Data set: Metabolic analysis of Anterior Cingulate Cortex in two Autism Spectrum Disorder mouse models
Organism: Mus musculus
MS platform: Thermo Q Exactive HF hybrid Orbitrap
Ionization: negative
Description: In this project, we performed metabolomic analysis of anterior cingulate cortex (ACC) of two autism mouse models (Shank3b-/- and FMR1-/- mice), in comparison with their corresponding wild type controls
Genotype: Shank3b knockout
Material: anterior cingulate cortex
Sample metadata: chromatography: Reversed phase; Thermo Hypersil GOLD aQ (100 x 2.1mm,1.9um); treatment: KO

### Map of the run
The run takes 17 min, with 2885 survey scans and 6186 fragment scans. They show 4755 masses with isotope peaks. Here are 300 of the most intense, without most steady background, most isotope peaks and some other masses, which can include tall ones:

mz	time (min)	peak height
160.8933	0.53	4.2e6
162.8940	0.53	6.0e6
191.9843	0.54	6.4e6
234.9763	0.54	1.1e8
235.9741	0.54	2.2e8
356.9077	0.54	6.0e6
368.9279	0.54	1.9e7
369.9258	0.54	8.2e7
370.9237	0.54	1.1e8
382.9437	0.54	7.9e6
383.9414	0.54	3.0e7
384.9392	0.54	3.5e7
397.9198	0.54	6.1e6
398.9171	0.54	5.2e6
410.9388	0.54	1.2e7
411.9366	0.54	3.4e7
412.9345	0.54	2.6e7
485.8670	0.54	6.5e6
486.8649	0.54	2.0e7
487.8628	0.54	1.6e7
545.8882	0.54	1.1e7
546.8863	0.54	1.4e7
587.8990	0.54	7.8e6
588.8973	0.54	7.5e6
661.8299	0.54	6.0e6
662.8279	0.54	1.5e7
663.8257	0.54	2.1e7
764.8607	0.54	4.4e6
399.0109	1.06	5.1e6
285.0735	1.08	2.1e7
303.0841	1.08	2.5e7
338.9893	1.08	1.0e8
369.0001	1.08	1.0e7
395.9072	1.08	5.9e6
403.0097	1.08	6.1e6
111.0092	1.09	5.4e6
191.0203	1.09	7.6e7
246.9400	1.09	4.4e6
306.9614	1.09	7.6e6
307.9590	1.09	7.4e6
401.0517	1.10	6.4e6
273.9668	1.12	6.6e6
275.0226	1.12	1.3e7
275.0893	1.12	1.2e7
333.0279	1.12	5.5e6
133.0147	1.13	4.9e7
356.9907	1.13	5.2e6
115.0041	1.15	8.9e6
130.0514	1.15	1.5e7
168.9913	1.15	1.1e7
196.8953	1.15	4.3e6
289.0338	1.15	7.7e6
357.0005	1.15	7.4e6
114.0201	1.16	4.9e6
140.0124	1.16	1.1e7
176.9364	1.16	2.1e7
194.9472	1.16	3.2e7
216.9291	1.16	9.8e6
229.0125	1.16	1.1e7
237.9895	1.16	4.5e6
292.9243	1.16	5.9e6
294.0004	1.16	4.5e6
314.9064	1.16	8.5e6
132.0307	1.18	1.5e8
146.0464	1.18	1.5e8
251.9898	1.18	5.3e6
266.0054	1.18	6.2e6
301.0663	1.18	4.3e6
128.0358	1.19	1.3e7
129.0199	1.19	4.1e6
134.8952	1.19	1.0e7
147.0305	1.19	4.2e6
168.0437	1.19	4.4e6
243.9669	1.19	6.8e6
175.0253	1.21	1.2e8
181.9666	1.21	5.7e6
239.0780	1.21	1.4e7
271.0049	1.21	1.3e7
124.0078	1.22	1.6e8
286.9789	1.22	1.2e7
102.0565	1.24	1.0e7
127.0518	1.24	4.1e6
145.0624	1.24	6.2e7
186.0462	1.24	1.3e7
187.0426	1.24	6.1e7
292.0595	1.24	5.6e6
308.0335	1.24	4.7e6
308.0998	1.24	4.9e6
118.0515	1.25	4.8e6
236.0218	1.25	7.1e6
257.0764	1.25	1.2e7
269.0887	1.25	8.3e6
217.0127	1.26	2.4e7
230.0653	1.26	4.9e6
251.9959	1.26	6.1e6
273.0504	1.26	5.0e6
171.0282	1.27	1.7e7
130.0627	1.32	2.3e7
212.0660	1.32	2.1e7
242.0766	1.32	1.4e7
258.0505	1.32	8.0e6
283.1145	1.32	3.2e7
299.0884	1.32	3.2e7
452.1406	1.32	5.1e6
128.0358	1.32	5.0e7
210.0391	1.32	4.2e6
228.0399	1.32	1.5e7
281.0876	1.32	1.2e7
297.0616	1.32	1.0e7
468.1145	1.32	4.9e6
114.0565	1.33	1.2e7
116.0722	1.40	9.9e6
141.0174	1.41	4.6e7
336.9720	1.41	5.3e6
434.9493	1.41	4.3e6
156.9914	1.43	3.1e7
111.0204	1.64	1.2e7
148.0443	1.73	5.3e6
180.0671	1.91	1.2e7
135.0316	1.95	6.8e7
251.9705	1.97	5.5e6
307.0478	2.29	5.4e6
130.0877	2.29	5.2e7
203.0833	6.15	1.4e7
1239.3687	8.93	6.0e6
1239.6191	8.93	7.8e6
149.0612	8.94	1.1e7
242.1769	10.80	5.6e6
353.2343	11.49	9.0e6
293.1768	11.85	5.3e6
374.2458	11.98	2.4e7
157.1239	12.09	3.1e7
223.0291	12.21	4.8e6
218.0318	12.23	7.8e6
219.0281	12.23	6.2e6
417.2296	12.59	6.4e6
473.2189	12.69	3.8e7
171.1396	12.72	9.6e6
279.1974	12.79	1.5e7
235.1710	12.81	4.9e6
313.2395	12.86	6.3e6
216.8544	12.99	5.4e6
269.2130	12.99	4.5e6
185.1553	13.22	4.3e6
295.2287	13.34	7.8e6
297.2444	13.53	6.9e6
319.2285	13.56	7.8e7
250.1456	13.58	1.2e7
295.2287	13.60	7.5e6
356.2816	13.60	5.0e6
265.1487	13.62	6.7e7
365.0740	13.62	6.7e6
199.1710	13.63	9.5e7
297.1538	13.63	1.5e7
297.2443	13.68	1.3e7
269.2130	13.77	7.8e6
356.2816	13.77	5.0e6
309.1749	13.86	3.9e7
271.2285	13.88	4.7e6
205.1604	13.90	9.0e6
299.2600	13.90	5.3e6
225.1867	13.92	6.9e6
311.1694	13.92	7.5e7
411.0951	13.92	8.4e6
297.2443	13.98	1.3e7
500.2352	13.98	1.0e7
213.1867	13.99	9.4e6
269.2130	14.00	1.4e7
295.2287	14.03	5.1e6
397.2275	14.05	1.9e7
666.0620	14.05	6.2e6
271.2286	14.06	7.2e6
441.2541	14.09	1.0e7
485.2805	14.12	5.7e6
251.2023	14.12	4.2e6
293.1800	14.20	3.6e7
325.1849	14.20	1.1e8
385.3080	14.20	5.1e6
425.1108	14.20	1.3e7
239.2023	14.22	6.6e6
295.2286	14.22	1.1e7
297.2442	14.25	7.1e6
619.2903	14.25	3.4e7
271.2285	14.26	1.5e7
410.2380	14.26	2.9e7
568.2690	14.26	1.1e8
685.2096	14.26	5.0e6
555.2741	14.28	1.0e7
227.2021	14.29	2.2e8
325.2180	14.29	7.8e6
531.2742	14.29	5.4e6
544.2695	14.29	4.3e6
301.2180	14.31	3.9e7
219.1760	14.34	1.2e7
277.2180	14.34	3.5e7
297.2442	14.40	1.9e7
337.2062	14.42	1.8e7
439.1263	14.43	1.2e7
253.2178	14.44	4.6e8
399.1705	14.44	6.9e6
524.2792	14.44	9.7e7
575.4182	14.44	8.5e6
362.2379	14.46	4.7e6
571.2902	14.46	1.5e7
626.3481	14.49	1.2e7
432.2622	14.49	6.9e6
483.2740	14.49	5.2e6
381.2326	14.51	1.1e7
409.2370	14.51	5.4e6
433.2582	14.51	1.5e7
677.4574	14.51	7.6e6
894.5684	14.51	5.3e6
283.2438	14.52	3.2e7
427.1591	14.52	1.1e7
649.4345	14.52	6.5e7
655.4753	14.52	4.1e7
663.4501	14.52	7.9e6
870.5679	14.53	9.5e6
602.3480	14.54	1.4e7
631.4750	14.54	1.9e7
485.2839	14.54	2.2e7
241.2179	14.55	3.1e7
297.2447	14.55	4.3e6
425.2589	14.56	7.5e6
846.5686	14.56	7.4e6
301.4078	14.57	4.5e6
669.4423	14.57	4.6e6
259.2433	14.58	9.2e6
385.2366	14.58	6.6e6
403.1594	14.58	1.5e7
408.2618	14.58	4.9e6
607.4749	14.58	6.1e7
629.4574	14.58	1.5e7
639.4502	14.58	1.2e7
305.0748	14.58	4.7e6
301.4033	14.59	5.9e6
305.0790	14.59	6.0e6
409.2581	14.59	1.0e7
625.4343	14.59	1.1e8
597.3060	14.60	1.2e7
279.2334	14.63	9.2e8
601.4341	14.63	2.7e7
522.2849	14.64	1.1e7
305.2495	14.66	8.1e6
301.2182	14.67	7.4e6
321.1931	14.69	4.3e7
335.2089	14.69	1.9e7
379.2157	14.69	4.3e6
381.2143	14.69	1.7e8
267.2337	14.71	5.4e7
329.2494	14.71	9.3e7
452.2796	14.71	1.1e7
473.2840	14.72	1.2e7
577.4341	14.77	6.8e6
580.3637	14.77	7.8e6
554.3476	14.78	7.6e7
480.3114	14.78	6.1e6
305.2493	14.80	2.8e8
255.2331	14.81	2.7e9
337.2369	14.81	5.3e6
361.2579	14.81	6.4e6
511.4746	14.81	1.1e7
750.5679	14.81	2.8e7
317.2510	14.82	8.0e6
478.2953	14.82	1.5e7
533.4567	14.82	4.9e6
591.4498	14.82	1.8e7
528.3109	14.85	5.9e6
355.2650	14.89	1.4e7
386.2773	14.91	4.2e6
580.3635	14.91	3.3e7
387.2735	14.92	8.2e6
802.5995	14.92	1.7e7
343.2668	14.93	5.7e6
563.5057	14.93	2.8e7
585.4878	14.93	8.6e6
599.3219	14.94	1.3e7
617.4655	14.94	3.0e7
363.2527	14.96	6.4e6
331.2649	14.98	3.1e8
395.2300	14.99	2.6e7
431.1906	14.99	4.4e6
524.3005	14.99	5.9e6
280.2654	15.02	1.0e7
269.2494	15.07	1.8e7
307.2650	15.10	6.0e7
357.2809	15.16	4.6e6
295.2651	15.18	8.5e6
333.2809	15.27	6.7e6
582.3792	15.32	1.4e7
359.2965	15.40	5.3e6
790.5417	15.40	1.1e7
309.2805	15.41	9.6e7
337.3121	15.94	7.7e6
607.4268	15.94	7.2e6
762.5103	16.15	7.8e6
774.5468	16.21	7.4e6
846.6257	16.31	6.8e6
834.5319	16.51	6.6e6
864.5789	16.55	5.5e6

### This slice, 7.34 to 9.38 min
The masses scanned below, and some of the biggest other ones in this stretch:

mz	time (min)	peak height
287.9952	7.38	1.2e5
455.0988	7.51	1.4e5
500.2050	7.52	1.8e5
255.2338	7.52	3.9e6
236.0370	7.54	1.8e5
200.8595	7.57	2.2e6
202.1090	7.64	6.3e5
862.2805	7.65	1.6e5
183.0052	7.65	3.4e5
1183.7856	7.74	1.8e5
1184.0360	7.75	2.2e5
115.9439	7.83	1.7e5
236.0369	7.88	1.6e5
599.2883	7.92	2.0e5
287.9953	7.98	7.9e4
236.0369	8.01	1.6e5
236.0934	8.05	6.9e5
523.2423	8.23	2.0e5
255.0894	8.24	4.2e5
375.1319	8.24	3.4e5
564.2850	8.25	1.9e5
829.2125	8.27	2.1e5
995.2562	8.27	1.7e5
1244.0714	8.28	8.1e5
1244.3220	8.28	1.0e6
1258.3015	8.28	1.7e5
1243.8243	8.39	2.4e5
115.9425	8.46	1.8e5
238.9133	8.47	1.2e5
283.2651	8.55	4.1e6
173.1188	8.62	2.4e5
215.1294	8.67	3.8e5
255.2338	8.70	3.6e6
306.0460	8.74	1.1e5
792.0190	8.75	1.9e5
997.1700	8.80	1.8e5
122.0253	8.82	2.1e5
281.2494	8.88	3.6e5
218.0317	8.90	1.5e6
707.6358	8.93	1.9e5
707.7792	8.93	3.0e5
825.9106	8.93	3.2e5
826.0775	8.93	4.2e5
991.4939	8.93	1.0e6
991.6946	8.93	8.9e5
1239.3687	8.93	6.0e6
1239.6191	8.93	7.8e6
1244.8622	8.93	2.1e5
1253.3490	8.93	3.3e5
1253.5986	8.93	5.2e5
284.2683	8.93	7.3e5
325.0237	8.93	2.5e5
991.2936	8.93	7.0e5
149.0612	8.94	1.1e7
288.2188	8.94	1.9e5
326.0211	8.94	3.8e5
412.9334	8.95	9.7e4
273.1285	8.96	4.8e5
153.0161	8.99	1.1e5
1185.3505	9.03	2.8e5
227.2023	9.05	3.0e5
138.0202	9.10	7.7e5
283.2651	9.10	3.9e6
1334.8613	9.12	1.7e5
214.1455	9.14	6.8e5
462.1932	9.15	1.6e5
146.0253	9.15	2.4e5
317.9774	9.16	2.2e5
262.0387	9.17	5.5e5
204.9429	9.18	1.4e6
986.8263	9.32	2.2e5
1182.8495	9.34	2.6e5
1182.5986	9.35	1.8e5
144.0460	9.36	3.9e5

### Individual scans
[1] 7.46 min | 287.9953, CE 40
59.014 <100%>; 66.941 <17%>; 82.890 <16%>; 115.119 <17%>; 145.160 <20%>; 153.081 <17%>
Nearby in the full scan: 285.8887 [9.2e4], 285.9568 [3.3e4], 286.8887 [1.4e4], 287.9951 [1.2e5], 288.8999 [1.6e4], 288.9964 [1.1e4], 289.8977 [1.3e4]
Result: Ranked ion formulas (unconfirmed): C8H8N3O5P2-, score 0.09. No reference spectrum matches.

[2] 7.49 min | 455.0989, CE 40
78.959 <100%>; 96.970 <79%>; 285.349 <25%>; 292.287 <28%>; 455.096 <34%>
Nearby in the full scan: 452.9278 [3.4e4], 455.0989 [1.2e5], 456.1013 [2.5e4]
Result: Likely flavin mononucleotide, Cc1cc2nc3c(O)nc(=O)nc-3n(CC(O)C(O)C(O)COP(=O)(O)O)c2cc1C (C17H21N4O9P, [M-H]-). (p = 0.71). Class: Pteridines and derivatives.
Annotated peaks: 455.096: C17H20N4O9P- (precursor) | 96.970: H2O4P- dihydrogen phosphate | 78.959: O3P- metaphosphate
Possible structures for C17H21N4O9P [M-H]- (probability): flavin mononucleotide, Cc1cc2nc3c(O)nc(=O)nc-3n(CC(O)C(O)C(O)COP(=O)(O)O)c2cc1C: 0.71 | Cc1cc2nc3c(=O)[nH]c(=O)nc-3n(CC(O)C(OP(=O)(O)O)C(O)CO)c2cc1C: 0.04 | Cc1ccc2c(nc3c(=O)[nH]c(=O)nc-3n2CC(O)C(O)C(O)COP(=O)(O)O)c1C: 0.04 | Cc1cc2nc3c(=O)[nH]c(=O)nc-3n(CC(O)C(O)C(CO)OP(=O)(O)O)c2cc1C: 0.03 | other: 0.18

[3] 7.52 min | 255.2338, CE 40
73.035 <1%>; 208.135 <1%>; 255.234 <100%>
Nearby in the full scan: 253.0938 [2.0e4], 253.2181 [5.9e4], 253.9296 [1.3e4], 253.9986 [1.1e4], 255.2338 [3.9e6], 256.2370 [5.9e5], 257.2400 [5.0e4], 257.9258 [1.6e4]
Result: Ion formula probably C16H31O2-. This scan alone may not settle the call.

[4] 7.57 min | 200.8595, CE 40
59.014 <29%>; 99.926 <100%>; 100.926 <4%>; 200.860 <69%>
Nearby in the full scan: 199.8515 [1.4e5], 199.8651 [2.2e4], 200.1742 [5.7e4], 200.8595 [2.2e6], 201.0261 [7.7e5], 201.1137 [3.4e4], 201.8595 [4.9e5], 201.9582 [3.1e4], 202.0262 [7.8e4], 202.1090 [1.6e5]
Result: Reads as inorganic or metal-containing ion. This scan alone may not settle the call. (p = 0.78)

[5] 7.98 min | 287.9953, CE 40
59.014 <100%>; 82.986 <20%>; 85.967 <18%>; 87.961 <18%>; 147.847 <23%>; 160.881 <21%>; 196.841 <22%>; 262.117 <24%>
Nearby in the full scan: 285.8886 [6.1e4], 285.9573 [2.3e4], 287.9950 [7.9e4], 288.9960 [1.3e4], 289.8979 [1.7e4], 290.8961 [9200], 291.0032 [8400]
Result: Reads as inorganic or metal-containing ion. (p = 0.65)

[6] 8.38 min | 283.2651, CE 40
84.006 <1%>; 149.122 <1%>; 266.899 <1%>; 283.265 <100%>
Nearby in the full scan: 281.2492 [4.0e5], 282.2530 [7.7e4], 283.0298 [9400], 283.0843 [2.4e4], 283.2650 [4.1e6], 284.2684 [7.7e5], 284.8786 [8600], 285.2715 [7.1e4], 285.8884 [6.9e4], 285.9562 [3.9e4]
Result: The ion is C18H35O2-.

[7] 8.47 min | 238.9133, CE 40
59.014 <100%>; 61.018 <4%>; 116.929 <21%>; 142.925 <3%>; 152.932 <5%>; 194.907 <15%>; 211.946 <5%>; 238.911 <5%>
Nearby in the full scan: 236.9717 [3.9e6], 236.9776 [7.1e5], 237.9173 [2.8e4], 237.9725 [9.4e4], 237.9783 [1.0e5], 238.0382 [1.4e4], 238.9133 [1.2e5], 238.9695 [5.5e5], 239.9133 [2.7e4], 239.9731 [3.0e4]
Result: Reads as inorganic or metal-containing ion. (p = 0.80) The spectrum may be mixed.

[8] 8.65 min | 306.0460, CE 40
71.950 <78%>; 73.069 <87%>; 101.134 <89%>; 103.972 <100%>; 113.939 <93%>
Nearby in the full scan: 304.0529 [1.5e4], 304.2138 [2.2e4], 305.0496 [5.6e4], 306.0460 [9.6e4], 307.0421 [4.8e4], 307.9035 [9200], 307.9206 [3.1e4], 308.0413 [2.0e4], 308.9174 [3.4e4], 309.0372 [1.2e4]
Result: Reads as inorganic or metal-containing ion. (p = 0.65)

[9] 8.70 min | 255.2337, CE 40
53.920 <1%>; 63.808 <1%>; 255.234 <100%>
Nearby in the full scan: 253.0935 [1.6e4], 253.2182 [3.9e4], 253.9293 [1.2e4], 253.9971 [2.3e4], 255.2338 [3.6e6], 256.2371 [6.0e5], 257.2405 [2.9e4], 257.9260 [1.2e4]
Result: The ion is C16H31O2-. This scan alone may not settle the call.

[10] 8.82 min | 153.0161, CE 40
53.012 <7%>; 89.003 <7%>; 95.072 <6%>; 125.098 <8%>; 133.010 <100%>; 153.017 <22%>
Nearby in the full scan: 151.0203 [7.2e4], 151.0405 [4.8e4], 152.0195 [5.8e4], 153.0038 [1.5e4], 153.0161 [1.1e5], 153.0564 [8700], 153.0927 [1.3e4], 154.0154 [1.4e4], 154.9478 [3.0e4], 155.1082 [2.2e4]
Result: Ion formula probably C8H3F2O-. (p = 0.63)

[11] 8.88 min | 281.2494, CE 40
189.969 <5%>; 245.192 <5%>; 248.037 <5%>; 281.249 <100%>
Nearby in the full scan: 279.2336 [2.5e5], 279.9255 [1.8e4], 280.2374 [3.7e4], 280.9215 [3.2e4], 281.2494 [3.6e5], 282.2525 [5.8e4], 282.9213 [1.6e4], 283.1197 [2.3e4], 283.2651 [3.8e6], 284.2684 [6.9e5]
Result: The ion is C18H33O2-.

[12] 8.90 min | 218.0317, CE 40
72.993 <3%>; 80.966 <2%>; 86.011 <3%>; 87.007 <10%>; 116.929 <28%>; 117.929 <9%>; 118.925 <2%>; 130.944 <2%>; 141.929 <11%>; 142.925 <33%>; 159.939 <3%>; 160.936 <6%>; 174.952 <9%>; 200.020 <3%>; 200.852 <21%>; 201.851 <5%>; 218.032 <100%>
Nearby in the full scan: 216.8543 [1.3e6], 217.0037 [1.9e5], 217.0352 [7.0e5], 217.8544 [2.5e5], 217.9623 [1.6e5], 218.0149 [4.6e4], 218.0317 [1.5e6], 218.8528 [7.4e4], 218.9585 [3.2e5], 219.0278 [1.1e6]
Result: Reads as inorganic or metal-containing ion. (p = 0.80)

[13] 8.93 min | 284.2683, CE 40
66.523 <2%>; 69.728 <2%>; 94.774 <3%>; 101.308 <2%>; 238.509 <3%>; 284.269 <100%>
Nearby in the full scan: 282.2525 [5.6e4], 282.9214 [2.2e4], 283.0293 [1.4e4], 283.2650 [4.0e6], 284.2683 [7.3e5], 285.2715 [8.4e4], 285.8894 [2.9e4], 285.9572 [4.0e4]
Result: Ion formula probably C18H35O2-. What was isolated is the M+1 isotope of that ion.

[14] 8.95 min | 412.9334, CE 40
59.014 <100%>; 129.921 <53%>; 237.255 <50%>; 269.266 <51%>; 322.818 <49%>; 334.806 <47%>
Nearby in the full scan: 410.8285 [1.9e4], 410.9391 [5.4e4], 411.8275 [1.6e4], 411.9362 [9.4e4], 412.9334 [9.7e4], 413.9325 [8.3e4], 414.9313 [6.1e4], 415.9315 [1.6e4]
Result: Ion formula probably C12H7Cl2O12-. Some main peaks are unassigned, so the spectrum may be mixed.

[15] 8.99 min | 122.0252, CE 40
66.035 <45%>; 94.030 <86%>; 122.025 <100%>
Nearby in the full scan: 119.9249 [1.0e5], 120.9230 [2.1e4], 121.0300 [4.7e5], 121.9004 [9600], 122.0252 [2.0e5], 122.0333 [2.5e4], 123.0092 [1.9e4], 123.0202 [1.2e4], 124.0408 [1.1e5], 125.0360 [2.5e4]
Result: Likely formula C6H5NO2 ([M-H]-, ion C6H4NO2-). (p = 0.99).
Annotated peaks: 122.025: C6H4NO2- (precursor) | 94.030: C5H4NO- (loss of CO) | 66.035: C4H4N- (loss of C2O2)
Possible structures for C6H5NO2 [M-H]- (probability): 1H-pyrrole-2,5-dicarbaldehyde, O=Cc1ccc(C=O)[nH]1: 0.08 | 1H-pyrrole-2,4-dicarbaldehyde, O=Cc1c[nH]c(C=O)c1: 0.05 | other: 0.87

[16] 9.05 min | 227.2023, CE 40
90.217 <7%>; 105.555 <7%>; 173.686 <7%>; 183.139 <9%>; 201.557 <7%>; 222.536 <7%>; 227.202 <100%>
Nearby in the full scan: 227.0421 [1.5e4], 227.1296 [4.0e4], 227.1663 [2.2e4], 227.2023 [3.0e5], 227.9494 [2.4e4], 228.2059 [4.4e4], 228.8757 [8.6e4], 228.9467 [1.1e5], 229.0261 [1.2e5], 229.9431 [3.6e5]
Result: Ion formula probably C14H27O2-. This scan alone may not settle the call.

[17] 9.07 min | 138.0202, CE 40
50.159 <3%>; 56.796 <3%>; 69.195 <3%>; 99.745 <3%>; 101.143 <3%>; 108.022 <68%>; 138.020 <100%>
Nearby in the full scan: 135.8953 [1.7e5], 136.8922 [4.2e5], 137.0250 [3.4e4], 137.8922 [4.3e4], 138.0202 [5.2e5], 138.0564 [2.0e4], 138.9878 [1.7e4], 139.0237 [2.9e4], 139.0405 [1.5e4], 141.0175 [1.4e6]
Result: The ion is C6H4NO3-. This scan alone may not settle the call.

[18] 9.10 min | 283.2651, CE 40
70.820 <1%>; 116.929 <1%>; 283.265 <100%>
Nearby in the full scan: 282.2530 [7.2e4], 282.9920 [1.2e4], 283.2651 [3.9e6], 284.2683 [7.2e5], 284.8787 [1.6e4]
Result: The ion is C18H35O2-. This scan alone may not settle the call.

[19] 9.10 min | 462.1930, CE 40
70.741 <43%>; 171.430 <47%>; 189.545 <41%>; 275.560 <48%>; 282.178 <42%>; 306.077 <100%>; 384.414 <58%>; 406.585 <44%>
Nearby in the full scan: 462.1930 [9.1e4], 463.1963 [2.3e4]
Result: Ion formula probably C19H32N3O8S-. This scan alone may not settle the call. Some main peaks are unassigned, so the spectrum may be mixed.

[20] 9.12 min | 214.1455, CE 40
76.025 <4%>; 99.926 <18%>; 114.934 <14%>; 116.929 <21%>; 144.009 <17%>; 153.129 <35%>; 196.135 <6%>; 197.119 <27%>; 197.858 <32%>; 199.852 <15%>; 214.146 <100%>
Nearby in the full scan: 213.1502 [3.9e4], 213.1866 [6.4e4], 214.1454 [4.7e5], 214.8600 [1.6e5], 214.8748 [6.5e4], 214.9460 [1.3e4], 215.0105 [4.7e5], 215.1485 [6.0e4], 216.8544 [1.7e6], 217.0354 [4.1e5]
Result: Likely formula C11H21NO3 ([M-H]-, ion C11H20NO3-).

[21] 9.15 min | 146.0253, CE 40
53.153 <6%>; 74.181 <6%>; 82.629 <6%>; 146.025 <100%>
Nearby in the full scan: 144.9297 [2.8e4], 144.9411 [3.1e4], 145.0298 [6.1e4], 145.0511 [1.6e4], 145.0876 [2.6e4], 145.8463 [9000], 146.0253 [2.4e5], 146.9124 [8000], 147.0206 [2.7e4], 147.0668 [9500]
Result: Ion formula probably C8H4NO2-. This scan alone may not settle the call.

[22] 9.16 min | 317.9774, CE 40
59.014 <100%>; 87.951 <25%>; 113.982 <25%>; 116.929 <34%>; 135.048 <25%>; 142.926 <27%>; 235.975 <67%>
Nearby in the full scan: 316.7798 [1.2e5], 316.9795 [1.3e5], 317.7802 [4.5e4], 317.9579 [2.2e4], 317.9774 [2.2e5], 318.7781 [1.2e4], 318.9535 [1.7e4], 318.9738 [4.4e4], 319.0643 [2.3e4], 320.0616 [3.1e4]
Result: Reads as inorganic or metal-containing ion. (p = 0.80)

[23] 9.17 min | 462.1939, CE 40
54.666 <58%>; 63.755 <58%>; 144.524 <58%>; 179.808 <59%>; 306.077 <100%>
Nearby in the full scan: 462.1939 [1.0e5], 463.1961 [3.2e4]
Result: Ion formula probably C19H32N3O8S-. This scan alone may not settle the call. Some main peaks are unassigned, so the spectrum may be mixed.

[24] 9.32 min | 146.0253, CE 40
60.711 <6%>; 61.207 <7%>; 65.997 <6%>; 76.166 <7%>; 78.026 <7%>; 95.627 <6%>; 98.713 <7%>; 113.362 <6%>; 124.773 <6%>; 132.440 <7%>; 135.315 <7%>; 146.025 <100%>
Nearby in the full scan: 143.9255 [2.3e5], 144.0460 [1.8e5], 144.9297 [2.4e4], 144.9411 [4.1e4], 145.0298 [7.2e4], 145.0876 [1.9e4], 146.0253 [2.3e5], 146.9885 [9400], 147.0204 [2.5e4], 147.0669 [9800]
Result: Ion formula probably C8H4NO2-. This scan alone may not settle the call.

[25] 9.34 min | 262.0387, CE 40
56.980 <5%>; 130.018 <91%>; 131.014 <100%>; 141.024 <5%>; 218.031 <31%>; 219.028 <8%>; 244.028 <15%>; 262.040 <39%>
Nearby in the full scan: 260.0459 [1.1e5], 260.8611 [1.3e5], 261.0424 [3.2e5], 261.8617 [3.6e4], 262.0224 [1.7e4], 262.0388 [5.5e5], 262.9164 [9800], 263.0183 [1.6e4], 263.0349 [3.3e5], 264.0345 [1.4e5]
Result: Reads as metal adduct ion. (p = 0.60)

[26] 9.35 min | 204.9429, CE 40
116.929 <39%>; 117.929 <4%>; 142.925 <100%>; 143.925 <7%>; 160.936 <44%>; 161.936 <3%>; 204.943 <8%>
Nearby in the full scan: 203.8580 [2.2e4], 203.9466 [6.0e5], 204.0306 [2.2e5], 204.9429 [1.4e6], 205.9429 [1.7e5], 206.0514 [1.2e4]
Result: Reads as inorganic or metal-containing ion. (p = 0.80)

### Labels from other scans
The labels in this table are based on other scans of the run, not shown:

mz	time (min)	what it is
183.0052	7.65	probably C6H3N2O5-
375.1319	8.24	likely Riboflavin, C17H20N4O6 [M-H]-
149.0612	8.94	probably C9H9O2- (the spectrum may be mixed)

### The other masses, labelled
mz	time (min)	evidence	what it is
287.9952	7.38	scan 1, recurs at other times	unassigned (perhaps background, or a peak's tail)
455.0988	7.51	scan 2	likely flavin mononucleotide, C17H21N4O9P [M-H]-
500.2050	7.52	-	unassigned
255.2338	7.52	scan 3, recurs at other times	tentatively C16H31O2- (perhaps background, or a peak's tail)
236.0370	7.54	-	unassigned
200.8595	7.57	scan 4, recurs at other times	probably an inorganic or metal-containing ion (perhaps background, or a peak's tail)
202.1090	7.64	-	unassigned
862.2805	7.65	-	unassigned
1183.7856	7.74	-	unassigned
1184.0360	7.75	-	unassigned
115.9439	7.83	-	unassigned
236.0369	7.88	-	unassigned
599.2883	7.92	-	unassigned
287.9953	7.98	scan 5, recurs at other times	probably an inorganic or metal-containing ion (perhaps background, or a peak's tail)
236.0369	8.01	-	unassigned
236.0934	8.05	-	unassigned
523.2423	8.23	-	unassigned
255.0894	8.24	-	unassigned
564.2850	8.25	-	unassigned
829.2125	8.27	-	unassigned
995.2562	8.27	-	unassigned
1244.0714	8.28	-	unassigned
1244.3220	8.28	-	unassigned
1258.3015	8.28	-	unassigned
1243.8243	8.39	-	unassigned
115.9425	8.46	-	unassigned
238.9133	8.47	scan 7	probably an inorganic or metal-containing ion
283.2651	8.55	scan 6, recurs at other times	probably C18H35O2- (perhaps background, or a peak's tail)
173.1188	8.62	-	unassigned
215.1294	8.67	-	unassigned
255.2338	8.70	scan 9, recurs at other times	probably C16H31O2- (perhaps background, or a peak's tail)
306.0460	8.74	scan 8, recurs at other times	probably an inorganic or metal-containing ion (perhaps background, or a peak's tail)
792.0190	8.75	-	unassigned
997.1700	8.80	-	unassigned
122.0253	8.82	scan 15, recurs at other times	probably C6H5NO2 [M-H]- (perhaps background, or a peak's tail)
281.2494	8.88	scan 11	probably C18H33O2-
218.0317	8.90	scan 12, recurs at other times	probably an inorganic or metal-containing ion (perhaps background, or a peak's tail)
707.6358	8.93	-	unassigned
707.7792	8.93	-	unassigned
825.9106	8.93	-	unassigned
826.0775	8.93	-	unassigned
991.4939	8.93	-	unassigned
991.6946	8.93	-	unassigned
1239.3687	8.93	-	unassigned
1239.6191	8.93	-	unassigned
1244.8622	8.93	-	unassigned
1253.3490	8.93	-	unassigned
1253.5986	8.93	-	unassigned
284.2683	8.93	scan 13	perhaps an isotope peak of C18H35O2-
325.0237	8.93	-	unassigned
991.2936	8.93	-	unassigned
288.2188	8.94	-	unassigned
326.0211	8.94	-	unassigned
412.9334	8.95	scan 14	tentatively C12H7Cl2O12- (the spectrum may be mixed)
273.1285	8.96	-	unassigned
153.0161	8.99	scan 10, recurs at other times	tentatively C8H3F2O- (perhaps background, or a peak's tail)
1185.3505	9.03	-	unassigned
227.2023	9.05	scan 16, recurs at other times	tentatively C14H27O2- (perhaps background, or a peak's tail)
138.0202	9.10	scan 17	probably C6H4NO3-
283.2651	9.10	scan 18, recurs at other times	probably C18H35O2- (perhaps background, or a peak's tail)
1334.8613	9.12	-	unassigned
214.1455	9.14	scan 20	probably C11H21NO3 [M-H]-
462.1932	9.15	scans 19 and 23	tentatively C19H32N3O8S- (the spectrum may be mixed)
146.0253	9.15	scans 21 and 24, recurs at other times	tentatively C8H4NO2- (perhaps background, or a peak's tail)
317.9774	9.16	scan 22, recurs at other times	probably an inorganic or metal-containing ion (perhaps background, or a peak's tail)
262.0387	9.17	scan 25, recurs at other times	probably a metal adduct ion (perhaps background, or a peak's tail)
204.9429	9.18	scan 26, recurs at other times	probably an inorganic or metal-containing ion (perhaps background, or a peak's tail)
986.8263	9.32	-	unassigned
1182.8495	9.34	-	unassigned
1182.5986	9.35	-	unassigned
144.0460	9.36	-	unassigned